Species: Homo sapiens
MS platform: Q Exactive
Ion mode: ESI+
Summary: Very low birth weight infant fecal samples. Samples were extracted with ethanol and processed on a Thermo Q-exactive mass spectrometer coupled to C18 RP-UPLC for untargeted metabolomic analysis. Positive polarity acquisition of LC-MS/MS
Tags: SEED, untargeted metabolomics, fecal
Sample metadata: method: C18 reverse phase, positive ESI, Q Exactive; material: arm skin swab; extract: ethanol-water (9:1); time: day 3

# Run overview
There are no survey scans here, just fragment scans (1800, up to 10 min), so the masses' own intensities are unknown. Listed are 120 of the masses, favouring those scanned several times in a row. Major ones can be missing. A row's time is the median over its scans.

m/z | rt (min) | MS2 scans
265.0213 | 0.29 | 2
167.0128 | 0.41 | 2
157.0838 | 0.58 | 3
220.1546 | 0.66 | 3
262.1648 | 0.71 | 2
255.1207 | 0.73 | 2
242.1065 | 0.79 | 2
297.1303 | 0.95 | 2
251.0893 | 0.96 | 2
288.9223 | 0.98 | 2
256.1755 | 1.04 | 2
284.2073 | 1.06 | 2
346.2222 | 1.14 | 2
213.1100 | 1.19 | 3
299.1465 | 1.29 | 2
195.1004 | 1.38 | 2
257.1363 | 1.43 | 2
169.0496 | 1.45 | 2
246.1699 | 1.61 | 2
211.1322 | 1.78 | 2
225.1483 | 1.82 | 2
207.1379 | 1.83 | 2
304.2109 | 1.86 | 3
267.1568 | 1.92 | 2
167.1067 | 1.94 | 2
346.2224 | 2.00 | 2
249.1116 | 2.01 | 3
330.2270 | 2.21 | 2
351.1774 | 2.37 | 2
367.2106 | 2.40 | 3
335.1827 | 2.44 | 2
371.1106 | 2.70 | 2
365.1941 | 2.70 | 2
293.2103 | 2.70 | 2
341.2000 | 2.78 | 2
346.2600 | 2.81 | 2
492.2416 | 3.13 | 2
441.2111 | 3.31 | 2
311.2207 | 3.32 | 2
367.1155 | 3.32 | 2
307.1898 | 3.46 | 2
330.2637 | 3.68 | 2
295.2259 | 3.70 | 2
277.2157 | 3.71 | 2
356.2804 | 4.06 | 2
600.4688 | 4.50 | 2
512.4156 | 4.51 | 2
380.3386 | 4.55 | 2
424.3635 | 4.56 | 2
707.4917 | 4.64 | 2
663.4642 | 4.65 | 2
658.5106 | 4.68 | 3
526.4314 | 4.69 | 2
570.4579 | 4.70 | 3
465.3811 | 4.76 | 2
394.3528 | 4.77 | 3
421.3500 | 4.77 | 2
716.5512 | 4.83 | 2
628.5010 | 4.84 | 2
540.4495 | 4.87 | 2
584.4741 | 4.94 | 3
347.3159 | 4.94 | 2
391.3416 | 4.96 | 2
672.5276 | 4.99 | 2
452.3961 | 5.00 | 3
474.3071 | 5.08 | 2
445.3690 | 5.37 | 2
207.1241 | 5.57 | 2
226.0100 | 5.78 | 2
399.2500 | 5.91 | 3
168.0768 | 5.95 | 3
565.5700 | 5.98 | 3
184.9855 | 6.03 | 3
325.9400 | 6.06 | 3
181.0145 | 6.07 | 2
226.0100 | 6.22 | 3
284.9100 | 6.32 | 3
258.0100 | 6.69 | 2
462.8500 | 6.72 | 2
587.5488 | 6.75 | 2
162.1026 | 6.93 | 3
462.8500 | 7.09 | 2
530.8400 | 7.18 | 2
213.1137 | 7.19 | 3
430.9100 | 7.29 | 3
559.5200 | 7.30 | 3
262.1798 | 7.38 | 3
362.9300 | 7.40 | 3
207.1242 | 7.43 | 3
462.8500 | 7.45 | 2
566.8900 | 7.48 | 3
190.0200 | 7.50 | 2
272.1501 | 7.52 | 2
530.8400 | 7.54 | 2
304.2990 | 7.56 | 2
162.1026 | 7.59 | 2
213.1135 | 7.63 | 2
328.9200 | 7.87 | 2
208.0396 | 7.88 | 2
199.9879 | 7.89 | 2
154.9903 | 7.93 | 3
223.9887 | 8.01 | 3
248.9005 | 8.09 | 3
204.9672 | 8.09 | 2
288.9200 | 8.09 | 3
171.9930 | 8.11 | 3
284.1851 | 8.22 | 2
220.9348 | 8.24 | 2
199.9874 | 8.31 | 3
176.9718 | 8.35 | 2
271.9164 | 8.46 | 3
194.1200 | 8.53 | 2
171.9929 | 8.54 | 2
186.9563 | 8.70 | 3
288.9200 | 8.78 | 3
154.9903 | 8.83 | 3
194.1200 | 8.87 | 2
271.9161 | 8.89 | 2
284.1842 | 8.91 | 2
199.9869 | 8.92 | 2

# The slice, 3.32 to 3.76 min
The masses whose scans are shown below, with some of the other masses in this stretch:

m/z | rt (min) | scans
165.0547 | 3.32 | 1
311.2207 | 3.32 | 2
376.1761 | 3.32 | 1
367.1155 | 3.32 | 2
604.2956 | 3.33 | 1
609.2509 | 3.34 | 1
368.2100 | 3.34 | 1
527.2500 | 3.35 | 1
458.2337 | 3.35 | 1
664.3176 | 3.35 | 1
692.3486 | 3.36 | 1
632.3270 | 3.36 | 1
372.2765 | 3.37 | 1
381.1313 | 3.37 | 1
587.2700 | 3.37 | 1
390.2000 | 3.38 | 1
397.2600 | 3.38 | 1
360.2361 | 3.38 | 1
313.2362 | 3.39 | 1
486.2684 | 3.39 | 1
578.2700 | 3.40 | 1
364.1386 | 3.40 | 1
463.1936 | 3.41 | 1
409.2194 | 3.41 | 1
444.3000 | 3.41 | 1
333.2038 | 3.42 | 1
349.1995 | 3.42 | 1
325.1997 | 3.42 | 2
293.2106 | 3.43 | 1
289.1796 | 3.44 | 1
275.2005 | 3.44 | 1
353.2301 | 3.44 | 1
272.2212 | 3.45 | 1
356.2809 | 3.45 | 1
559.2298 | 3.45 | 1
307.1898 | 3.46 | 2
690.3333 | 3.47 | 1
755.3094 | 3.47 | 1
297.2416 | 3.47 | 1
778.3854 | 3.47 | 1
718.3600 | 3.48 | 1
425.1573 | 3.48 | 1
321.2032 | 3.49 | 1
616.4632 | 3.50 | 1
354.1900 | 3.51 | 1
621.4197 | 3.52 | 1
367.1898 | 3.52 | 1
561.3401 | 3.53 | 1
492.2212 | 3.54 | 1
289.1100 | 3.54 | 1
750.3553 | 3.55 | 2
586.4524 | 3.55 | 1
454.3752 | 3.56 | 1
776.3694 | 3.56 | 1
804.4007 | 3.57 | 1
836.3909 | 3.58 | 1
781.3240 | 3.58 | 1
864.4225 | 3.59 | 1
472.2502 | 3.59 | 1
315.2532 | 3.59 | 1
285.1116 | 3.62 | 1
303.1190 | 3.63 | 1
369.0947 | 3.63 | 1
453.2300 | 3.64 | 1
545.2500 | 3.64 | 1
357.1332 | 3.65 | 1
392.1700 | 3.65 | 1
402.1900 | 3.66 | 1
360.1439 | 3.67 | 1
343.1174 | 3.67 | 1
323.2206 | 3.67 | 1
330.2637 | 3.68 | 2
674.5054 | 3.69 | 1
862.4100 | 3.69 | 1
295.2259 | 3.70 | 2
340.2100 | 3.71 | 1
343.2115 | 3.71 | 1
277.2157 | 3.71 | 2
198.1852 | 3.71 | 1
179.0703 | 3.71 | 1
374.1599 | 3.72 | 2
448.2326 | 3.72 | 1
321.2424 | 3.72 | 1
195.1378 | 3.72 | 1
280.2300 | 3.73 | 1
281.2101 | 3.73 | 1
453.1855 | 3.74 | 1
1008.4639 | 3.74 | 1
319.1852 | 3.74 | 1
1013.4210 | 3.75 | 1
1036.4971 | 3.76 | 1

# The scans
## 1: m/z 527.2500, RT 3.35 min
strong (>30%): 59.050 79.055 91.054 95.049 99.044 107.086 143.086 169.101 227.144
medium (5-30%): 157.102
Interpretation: Composition C26H39O11+; not identified further.
Peak formulas, by exact mass: m/z 59.050 C3H7O+ | m/z 79.055 C6H7+ | m/z 91.054 C7H7+ | m/z 95.049 C6H7O+ | m/z 99.044 C5H7O2+ | m/z 107.086 C8H11+ | m/z 143.086 C11H11+ | m/z 157.102 C12H13+ | m/z 169.101 C13H13+ | m/z 227.144 C16H19O+

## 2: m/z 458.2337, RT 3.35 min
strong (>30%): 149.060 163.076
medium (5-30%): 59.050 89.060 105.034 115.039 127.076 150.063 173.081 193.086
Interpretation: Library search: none. No confident formula. Fragments with one fitting formula: 115.039 C5H7O3+, 89.060 C4H9O2+, 59.050 C3H7O+.

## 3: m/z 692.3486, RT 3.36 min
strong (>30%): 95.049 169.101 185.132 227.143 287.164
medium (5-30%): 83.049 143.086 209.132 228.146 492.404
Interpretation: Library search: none. No confident formula. Fragments with one fitting formula: 169.101 C13H13+, 143.086 C11H11+.

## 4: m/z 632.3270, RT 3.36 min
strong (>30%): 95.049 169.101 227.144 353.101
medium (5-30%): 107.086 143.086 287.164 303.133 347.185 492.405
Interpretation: Tentative composition C30H50NO13+.
Peak formulas, by exact mass: m/z 95.049 C6H7O+ | m/z 107.086 C8H11+ | m/z 143.086 C11H11+ | m/z 169.101 C13H13+ | m/z 227.144 C16H19O+ | m/z 287.164 C18H23O3+ | m/z 303.133 C13H21NO7+• | m/z 347.185 C20H27O5+

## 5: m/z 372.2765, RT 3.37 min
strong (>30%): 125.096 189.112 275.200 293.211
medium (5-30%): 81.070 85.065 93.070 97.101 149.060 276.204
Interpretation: Tentative composition C20H38NO5+. A better scan would help confirm this.
Peak formulas, by exact mass: m/z 81.070 C6H9+ | m/z 85.065 C5H9O+ | m/z 93.070 C7H9+ | m/z 97.101 C7H13+ | m/z 125.096 C8H13O+ | m/z 149.060 C9H9O2+ | m/z 189.112 C9H17O4+ | m/z 275.200 C18H27O2+ | m/z 293.211 C18H29O3+

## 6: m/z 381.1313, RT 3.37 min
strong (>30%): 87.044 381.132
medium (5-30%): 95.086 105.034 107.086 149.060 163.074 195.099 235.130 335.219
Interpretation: Tentative composition C20H22NaO6+. This spectrum alone may not be enough to confirm it.
Peak formulas, by exact mass: m/z 87.044 C4H7O2+ | m/z 95.086 C7H11+ | m/z 105.034 C7H5O+ | m/z 107.086 C8H11+ | m/z 149.060 C9H9O2+ | m/z 163.074 C8H12NaO2+ | m/z 195.099 C9H16NaO3+ | m/z 381.132 C20H22NaO6+ precursor

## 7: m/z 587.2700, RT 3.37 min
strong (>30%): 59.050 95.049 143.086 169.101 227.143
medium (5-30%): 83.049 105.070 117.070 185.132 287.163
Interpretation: Tentative composition C28H43O13+.
Peak formulas, by exact mass: m/z 59.050 C3H7O+ | m/z 83.049 C5H7O+ | m/z 95.049 C6H7O+ | m/z 105.070 C8H9+ | m/z 117.070 C9H9+ | m/z 143.086 C11H11+ | m/z 169.101 C13H13+ | m/z 185.132 C14H17+ | m/z 227.143 C16H19O+ | m/z 287.163 C18H23O3+

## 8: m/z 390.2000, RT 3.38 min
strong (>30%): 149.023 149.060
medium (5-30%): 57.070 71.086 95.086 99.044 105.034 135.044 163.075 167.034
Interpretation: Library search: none. No confident formula. Fragments with one fitting formula: 95.086 C7H11+, 71.086 C5H11+, 57.070 C4H9+.

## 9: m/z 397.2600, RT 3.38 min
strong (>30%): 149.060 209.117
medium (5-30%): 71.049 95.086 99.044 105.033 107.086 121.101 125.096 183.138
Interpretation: Likely formula C22H36O6 ([M+H]+, ion C22H37O6+).
Peak formulas, by exact mass: m/z 71.049 C4H7O+ | m/z 95.086 C7H11+ | m/z 99.044 C5H7O2+ | m/z 105.033 C7H5O+ | m/z 107.086 C8H11+ | m/z 121.101 C9H13+ | m/z 125.096 C8H13O+ | m/z 149.060 C9H9O2+ | m/z 183.138 C11H19O2+ | m/z 209.117 C12H17O3+

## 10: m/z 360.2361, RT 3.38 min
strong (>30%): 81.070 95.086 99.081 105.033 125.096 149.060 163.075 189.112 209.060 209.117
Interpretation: Likely formula C18H30O6 ([M+NH4]+, ion C18H34NO6+). A better scan would help confirm this.
Peak formulas, by exact mass: m/z 81.070 C6H9+ | m/z 95.086 C7H11+ | m/z 99.081 C6H11O+ | m/z 105.033 C7H5O+ | m/z 125.096 C8H13O+ | m/z 149.060 C9H9O2+ | m/z 163.075 C10H11O2+ | m/z 189.112 C9H17O4+

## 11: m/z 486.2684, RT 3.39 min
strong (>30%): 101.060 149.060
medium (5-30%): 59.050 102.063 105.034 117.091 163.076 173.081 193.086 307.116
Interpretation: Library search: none. Ranked ion formulas (unconfirmed): C24H40NO9+ 0.35. Fragments with one fitting formula: 59.050 C3H7O+.

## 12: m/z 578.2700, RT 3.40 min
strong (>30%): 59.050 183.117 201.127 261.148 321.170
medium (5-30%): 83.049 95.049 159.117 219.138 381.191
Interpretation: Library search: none. No confident formula. Fragments with one fitting formula: 159.117 C12H15+, 59.050 C3H7O+.

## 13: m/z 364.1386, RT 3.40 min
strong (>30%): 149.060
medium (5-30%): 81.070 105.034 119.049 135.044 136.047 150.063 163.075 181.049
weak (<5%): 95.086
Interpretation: Likely formula C18H18O7 ([M+NH4]+, ion C18H22NO7+).
Peak formulas, by exact mass: m/z 81.070 C6H9+ | m/z 95.086 C7H11+ | m/z 105.034 C7H5O+ | m/z 119.049 C8H7O+ | m/z 135.044 C8H7O2+ | m/z 149.060 C9H9O2+ | m/z 163.075 C10H11O2+ | m/z 181.049 C9H9O4+

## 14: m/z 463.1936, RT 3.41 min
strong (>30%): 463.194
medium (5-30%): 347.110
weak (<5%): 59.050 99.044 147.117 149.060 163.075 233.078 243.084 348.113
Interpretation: Tentative composition C22H32NaO9+. A better scan would help confirm this.
Peak formulas, by exact mass: m/z 59.050 C3H7O+ | m/z 99.044 C5H7O2+ | m/z 147.117 C11H15+ | m/z 149.060 C9H9O2+ | m/z 163.075 C10H11O2+ | m/z 233.078 C11H14NaO4+ | m/z 243.084 C9H16NaO6+ | m/z 347.110 C16H20NaO7+ | m/z 463.194 C22H32NaO9+ precursor

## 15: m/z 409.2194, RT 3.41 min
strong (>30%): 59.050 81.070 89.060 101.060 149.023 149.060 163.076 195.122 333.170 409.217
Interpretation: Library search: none. Ranked ion formulas (unconfirmed): C22H33O7+ 0.50. Fragments with one fitting formula: 89.060 C4H9O2+, 81.070 C6H9+, 59.050 C3H7O+. Often a marker: 89.060 (polyethylene glycol unit); isomers are possible.

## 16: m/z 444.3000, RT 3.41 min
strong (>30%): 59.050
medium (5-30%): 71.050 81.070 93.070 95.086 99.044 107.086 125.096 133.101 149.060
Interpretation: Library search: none. No confident formula. Fragments with one fitting formula: 133.101 C10H13+, 107.086 C8H11+, 95.086 C7H11+, 93.070 C7H9+, 81.070 C6H9+, 71.050 C4H7O+, 59.050 C3H7O+.

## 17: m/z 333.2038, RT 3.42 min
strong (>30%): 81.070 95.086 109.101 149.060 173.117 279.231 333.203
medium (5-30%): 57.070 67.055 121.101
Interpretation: Tentative composition C18H30NaO4+.
Peak formulas, by exact mass: m/z 57.070 C4H9+ | m/z 67.055 C5H7+ | m/z 81.070 C6H9+ | m/z 95.086 C7H11+ | m/z 109.101 C8H13+ | m/z 121.101 C9H13+ | m/z 149.060 C9H9O2+ | m/z 173.117 C9H17O3+ | m/z 333.203 C18H30NaO4+ precursor

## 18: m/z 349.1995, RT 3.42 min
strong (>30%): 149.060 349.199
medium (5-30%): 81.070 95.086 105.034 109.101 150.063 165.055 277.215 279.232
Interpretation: Tentative composition C20H29O5+. A better scan would help confirm this.
Peak formulas, by exact mass: m/z 81.070 C6H9+ | m/z 95.086 C7H11+ | m/z 105.034 C7H5O+ | m/z 109.101 C8H13+ | m/z 149.060 C9H9O2+ | m/z 165.055 C9H9O3+ | m/z 277.215 C18H29O2+ (C2O3 lost) | m/z 349.199 C20H29O5+ precursor

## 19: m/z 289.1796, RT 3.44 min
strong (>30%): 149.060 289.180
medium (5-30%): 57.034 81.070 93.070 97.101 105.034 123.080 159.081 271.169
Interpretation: Composition C18H25O3+; not identified further.
Peak formulas, by exact mass: m/z 57.034 C3H5O+ | m/z 81.070 C6H9+ | m/z 93.070 C7H9+ | m/z 97.101 C7H13+ | m/z 105.034 C7H5O+ | m/z 123.080 C8H11O+ | m/z 149.060 C9H9O2+ | m/z 159.081 C11H11O+ | m/z 271.169 C18H23O2+ (H2O lost) | m/z 289.180 C18H25O3+ precursor

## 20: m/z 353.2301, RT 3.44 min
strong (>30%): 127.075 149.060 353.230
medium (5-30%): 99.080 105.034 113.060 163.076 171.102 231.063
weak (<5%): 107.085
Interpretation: Tentative composition C18H34NaO5+.
Peak formulas, by exact mass: m/z 99.080 C6H11O+ | m/z 105.034 C7H5O+ | m/z 107.085 C8H11+ | m/z 113.060 C6H9O2+ | m/z 127.075 C7H11O2+ | m/z 149.060 C9H9O2+ | m/z 163.076 C10H11O2+ | m/z 171.102 C9H15O3+ | m/z 353.230 C18H34NaO5+ precursor

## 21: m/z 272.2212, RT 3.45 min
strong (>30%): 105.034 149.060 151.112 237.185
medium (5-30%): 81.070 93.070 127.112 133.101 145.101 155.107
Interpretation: Likely formula C15H26O3 ([M+NH4]+, ion C15H30NO3+).
Peak formulas, by exact mass: m/z 81.070 C6H9+ | m/z 93.070 C7H9+ | m/z 105.034 C7H5O+ | m/z 127.112 C8H15O+ | m/z 133.101 C10H13+ | m/z 145.101 C11H13+ | m/z 155.107 C9H15O2+ | m/z 237.185 C15H25O2+ (H2O + NH3 lost)

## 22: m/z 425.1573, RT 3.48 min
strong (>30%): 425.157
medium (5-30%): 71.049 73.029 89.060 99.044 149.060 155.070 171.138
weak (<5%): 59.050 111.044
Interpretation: Tentative composition C22H26NaO7+. Another ion of the same compound would help confirm this.
Peak formulas, by exact mass: m/z 59.050 C3H7O+ | m/z 71.049 C4H7O+ | m/z 73.029 C3H5O2+ | m/z 89.060 C4H9O2+ | m/z 99.044 C5H7O2+ | m/z 111.044 C6H7O2+ | m/z 149.060 C9H9O2+ | m/z 155.070 C8H11O3+ | m/z 171.138 C10H19O2+ | m/z 425.157 C22H26NaO7+ precursor

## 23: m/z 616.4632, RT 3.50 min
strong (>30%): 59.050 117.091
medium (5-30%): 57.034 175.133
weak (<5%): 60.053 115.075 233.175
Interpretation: [M+NH4]+ of C30H62O11, probably PPG (10), CC(O)COC(C)COC(C)COC(C)COC(C)COC(C)COC(C)COC(C)COC(C)COC(C)CO. Likely class: Organooxygen compounds.
Peak formulas, by exact mass: m/z 57.034 C3H5O+ | m/z 59.050 C3H7O+ | m/z 115.075 C6H11O2+ | m/z 117.091 C6H13O2+ | m/z 175.133 C9H19O3+ | m/z 233.175 C12H25O4+
Possible structures for C30H62O11 [M+NH4]+ (probability): 81% PPG (10), CC(O)COC(C)COC(C)COC(C)COC(C)COC(C)COC(C)COC(C)COC(C)COC(C)CO | 6% CC(O)COC(C)COC(C)COC(C)COC(C)COCC(C)OCC(C)OCC(C)OCC(C)OCC(C)O | 13% not listed

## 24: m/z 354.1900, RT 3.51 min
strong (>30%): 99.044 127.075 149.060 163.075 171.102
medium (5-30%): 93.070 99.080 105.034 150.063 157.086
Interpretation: Likely formula C18H24O6 ([M+NH4]+, ion C18H28NO6+). Likely class: Benzene and substituted derivatives.
Peak formulas, by exact mass: m/z 93.070 C7H9+ | m/z 99.044 C5H7O2+ | m/z 99.080 C6H11O+ | m/z 105.034 C7H5O+ | m/z 127.075 C7H11O2+ | m/z 149.060 C9H9O2+ | m/z 157.086 C8H13O3+ | m/z 163.075 C10H11O2+ | m/z 171.102 C9H15O3+

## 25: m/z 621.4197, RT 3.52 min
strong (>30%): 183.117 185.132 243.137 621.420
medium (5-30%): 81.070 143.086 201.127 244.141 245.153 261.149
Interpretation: Comes out with scan 23, and together they fit one molecule, C30H62O11, as [M+NH4]+ there and [M+Na]+ here. [M+Na]+ of C30H62O11; best candidate, uncertain: PPG (10), CC(O)COC(C)COC(C)COC(C)COC(C)COC(C)COC(C)COC(C)COC(C)COC(C)CO. Likely class: Organooxygen compounds. Another ion of the same compound would help confirm this.
Peak formulas, by exact mass: m/z 81.070 C6H9+ | m/z 143.086 C11H11+ | m/z 183.117 C14H15+ | m/z 185.132 C14H17+ | m/z 201.127 C14H17O+ | m/z 243.137 C16H19O2+ | m/z 245.153 C16H21O2+ | m/z 261.149 C16H21O3+ | m/z 621.420 C30H62NaO11+ precursor

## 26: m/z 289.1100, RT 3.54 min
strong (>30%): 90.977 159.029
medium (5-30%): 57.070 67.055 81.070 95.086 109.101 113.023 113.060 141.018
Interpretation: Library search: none. No confident formula. Fragments with one fitting formula: 113.023 C5H5O3+, 109.101 C8H13+, 95.086 C7H11+, 81.070 C6H9+, 67.055 C5H7+, 57.070 C4H9+.

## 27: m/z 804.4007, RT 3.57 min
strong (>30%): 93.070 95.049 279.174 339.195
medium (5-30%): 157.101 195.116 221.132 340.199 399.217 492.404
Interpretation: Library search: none. No confident formula. Fragments with one fitting formula: 157.101 C12H13+, 93.070 C7H9+.

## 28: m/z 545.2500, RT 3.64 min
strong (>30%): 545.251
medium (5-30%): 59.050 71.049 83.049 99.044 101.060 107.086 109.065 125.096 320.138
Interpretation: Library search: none. Ranked ion formulas (unconfirmed): C26H42O10P+ 0.13; C31H38NaO7+ 0.08. Fragments with one fitting formula: 107.086 C8H11+, 59.050 C3H7O+.

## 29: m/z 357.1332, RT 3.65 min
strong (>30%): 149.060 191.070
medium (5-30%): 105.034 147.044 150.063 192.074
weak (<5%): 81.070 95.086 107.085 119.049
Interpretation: Likely formula C20H20O6 ([M+H]+, ion C20H21O6+).
Peak formulas, by exact mass: m/z 105.034 C7H5O+ | m/z 147.044 C9H7O2+ | m/z 149.060 C9H9O2+ | m/z 191.070 C11H11O3+

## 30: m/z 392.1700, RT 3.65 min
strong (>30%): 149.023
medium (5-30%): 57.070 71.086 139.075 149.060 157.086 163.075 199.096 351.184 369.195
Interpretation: Likely formula C20H22O7 ([M+NH4]+, ion C20H26NO7+).
Peak formulas, by exact mass: m/z 57.070 C4H9+ | m/z 71.086 C5H11+ | m/z 139.075 C8H11O2+ | m/z 149.023 C8H5O3+ | m/z 149.060 C9H9O2+ | m/z 157.086 C8H13O3+ | m/z 163.075 C10H11O2+ | m/z 199.096 C10H15O4+

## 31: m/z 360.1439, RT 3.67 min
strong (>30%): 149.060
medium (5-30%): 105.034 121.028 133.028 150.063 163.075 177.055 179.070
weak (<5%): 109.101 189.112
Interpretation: Likely formula C19H18O6 ([M+NH4]+, ion C19H22NO6+). Likely class: Benzene and substituted derivatives.
Peak formulas, by exact mass: m/z 105.034 C7H5O+ | m/z 121.028 C7H5O2+ | m/z 133.028 C8H5O2+ | m/z 149.060 C9H9O2+ | m/z 163.075 C10H11O2+ | m/z 177.055 C10H9O3+ | m/z 179.070 C10H11O3+
Possible structures for C19H18O6 [M+NH4]+ (probability): 10% 2-[2-(2-oxo-2-phenylacetyl)oxyethoxy]ethyl benzoate, O=C(OCCOCCOC(=O)c1ccccc1)C(=O)c1ccccc1 | 4% O=Cc1ccc(C(=O)OCCOCCOC(=O)c2ccccc2)cc1 (in silico) | 86% not listed

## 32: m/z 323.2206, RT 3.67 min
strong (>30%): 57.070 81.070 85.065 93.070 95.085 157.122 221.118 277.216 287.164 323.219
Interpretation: Tentative composition C19H31O4+.
Peak formulas, by exact mass: m/z 57.070 C4H9+ | m/z 81.070 C6H9+ | m/z 85.065 C5H9O+ | m/z 93.070 C7H9+ | m/z 95.085 C7H11+ | m/z 157.122 C9H17O2+ | m/z 221.118 C13H17O3+ | m/z 277.216 C18H29O2+ (CH2O2 lost) | m/z 323.219 C19H31O4+ precursor

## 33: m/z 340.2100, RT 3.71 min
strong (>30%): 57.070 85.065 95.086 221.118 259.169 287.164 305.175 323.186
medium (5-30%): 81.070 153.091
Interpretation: Likely formula C18H26O5 ([M+NH4]+, ion C18H30NO5+). A better scan would help confirm this.
Peak formulas, by exact mass: m/z 57.070 C4H9+ | m/z 81.070 C6H9+ | m/z 85.065 C5H9O+ | m/z 95.086 C7H11+ | m/z 153.091 C9H13O2+ | m/z 221.118 C13H17O3+ | m/z 259.169 C17H23O2+ | m/z 287.164 C18H23O3+ (2 H2O + NH3 lost) | m/z 305.175 C18H25O4+ (H2O + NH3 lost) | m/z 323.186 C18H27O5+ (NH3 lost)

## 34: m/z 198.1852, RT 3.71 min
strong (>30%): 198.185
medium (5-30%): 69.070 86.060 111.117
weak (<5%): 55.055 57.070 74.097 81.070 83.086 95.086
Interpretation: Likely formula C12H23NO ([M+H]+, ion C12H24NO+).
Peak formulas, by exact mass: m/z 55.055 C4H7+ | m/z 57.070 C4H9+ | m/z 69.070 C5H9+ | m/z 74.097 C4H12N+ | m/z 81.070 C6H9+ | m/z 83.086 C6H11+ | m/z 86.060 C4H8NO+ | m/z 95.086 C7H11+ | m/z 111.117 C8H15+ (C4H9NO lost) | m/z 198.185 C12H24NO+ precursor

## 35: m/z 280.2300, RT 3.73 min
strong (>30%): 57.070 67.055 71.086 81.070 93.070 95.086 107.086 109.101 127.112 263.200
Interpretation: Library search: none. No confident formula. Fragments with one fitting formula: 71.086 C5H11+, 67.055 C5H7+, 57.070 C4H9+.

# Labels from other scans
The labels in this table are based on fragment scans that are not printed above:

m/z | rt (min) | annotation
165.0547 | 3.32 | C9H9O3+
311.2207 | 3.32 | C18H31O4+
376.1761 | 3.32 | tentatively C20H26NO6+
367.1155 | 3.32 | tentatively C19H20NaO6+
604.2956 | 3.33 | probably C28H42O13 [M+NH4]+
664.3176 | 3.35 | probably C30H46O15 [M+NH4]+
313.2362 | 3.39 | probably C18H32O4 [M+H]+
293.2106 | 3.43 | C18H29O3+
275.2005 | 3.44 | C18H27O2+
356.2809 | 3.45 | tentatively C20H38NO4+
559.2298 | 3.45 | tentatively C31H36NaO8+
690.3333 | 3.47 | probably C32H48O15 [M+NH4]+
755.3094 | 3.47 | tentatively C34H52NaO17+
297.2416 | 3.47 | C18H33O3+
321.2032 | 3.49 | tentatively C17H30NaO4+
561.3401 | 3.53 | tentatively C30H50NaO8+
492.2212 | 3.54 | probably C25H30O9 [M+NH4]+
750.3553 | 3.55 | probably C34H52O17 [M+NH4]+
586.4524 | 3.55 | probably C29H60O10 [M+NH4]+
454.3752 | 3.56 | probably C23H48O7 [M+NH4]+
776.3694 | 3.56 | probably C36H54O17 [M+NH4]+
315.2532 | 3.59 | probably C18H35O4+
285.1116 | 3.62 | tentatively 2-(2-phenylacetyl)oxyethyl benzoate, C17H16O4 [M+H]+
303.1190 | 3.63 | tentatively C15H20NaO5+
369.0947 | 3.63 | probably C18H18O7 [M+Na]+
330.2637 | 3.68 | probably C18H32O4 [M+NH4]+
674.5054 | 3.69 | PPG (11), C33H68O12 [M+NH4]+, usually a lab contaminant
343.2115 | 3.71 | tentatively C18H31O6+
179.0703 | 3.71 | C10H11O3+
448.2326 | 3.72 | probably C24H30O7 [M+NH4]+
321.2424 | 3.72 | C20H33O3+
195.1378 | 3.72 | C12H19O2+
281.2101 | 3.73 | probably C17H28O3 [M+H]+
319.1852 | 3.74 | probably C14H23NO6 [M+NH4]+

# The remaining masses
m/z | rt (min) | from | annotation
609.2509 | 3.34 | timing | probably [M+Na]+ of the molecule that gives 604.2956 (C28H42O13)
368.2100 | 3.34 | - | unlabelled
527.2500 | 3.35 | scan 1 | C26H39O11+
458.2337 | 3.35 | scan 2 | unlabelled
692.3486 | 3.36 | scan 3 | unlabelled
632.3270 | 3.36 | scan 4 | tentatively C30H50NO13+
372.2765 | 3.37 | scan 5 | tentatively C20H38NO5+
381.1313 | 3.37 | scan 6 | tentatively C20H22NaO6+
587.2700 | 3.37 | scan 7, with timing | probably [M+H]+ of the molecule that gives 604.2956 (C28H42O13)
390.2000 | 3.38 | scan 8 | unlabelled
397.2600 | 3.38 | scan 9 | probably C22H36O6 [M+H]+
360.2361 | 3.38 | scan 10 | probably C18H30O6 [M+NH4]+
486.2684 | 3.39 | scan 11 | unlabelled
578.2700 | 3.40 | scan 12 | unlabelled
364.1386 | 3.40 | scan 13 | probably C18H18O7 [M+NH4]+
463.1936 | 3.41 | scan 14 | tentatively C22H32NaO9+
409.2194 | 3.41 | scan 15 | unlabelled
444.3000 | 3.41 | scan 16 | unlabelled
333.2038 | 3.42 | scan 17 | tentatively C18H30NaO4+
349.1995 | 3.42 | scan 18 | tentatively C20H29O5+
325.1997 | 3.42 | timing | probably [M+H-H2O]+ of the molecule that gives 360.2361 (C18H30O6)
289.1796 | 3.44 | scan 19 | C18H25O3+
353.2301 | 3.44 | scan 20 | tentatively C18H34NaO5+
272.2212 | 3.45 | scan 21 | probably C15H26O3 [M+NH4]+
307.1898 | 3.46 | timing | probably [M+H-2H2O]+ of the molecule that gives 360.2361 (C18H30O6)
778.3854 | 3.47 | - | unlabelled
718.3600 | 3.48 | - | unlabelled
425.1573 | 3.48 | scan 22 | tentatively C22H26NaO7+
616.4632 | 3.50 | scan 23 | likely PPG (10), C30H62O11 [M+NH4]+, usually a lab contaminant
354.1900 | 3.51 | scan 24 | probably C18H24O6 [M+NH4]+
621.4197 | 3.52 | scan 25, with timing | probably [M+Na]+ of the molecule that gives 616.4632 (likely PPG (10)), usually a lab contaminant
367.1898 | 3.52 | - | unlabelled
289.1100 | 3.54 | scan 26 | unlabelled
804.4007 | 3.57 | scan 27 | unlabelled
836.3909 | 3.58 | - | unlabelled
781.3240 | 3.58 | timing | probably [M+Na]+ of the molecule that gives 776.3694 (C36H54O17)
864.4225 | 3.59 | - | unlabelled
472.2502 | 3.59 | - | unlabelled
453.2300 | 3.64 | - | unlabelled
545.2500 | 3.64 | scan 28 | unlabelled
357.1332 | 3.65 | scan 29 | probably C20H20O6 [M+H]+
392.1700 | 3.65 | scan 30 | probably C20H22O7 [M+NH4]+
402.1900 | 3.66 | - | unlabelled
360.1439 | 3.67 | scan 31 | probably C19H18O6 [M+NH4]+
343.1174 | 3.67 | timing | probably [M+H]+ of the molecule that gives 360.1439 (C19H18O6)
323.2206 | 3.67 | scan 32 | tentatively C19H31O4+
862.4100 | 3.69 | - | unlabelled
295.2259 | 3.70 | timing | probably [M+H-H2O]+ of the molecule that gives 330.2637 (C18H32O4)
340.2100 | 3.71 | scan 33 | probably C18H26O5 [M+NH4]+
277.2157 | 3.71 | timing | probably [M+H-2H2O]+ of the molecule that gives 330.2637 (C18H32O4)
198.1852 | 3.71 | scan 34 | probably C12H23NO [M+H]+
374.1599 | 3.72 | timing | probably [M+NH4]+ of the molecule that gives 357.1332 (C20H20O6)
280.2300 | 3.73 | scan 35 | unlabelled
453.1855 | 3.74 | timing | probably [M+Na]+ of the molecule that gives 448.2326 (C24H30O7)
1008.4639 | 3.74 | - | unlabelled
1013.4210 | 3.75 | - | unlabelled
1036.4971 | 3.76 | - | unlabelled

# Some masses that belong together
- At 3.33 min, 3 masses probably come from one molecule, C28H42O13: 604.2956 [M+NH4]+, 587.2700 [M+H]+ and 609.2509 [M+Na]+.
- At 3.38 min, 3 masses probably come from one molecule, C18H30O6: 360.2361 [M+NH4]+, 325.1997 [M+H-H2O]+ and 307.1898 [M+H-2H2O]+.
- At 3.50 min, 2 masses probably come from one molecule, likely PPG (10) (C30H62O11), usually a lab contaminant: 616.4632 [M+NH4]+ and 621.4197 [M+Na]+.
- At 3.56 min, 2 masses probably come from one molecule, C36H54O17: 776.3694 [M+NH4]+ and 781.3240 [M+Na]+.
- At 3.65 min, 2 masses probably come from one molecule, C20H20O6: 357.1332 [M+H]+ and 374.1599 [M+NH4]+.
- At 3.67 min, 2 masses probably come from one molecule, C19H18O6: 360.1439 [M+NH4]+ and 343.1174 [M+H]+.
- At 3.68 min, 3 masses probably come from one molecule, C18H32O4: 330.2637 [M+NH4]+, 295.2259 [M+H-H2O]+ and 277.2157 [M+H-2H2O]+.
- At 3.72 min, 2 masses probably come from one molecule, C24H30O7: 448.2326 [M+NH4]+ and 453.1855 [M+Na]+.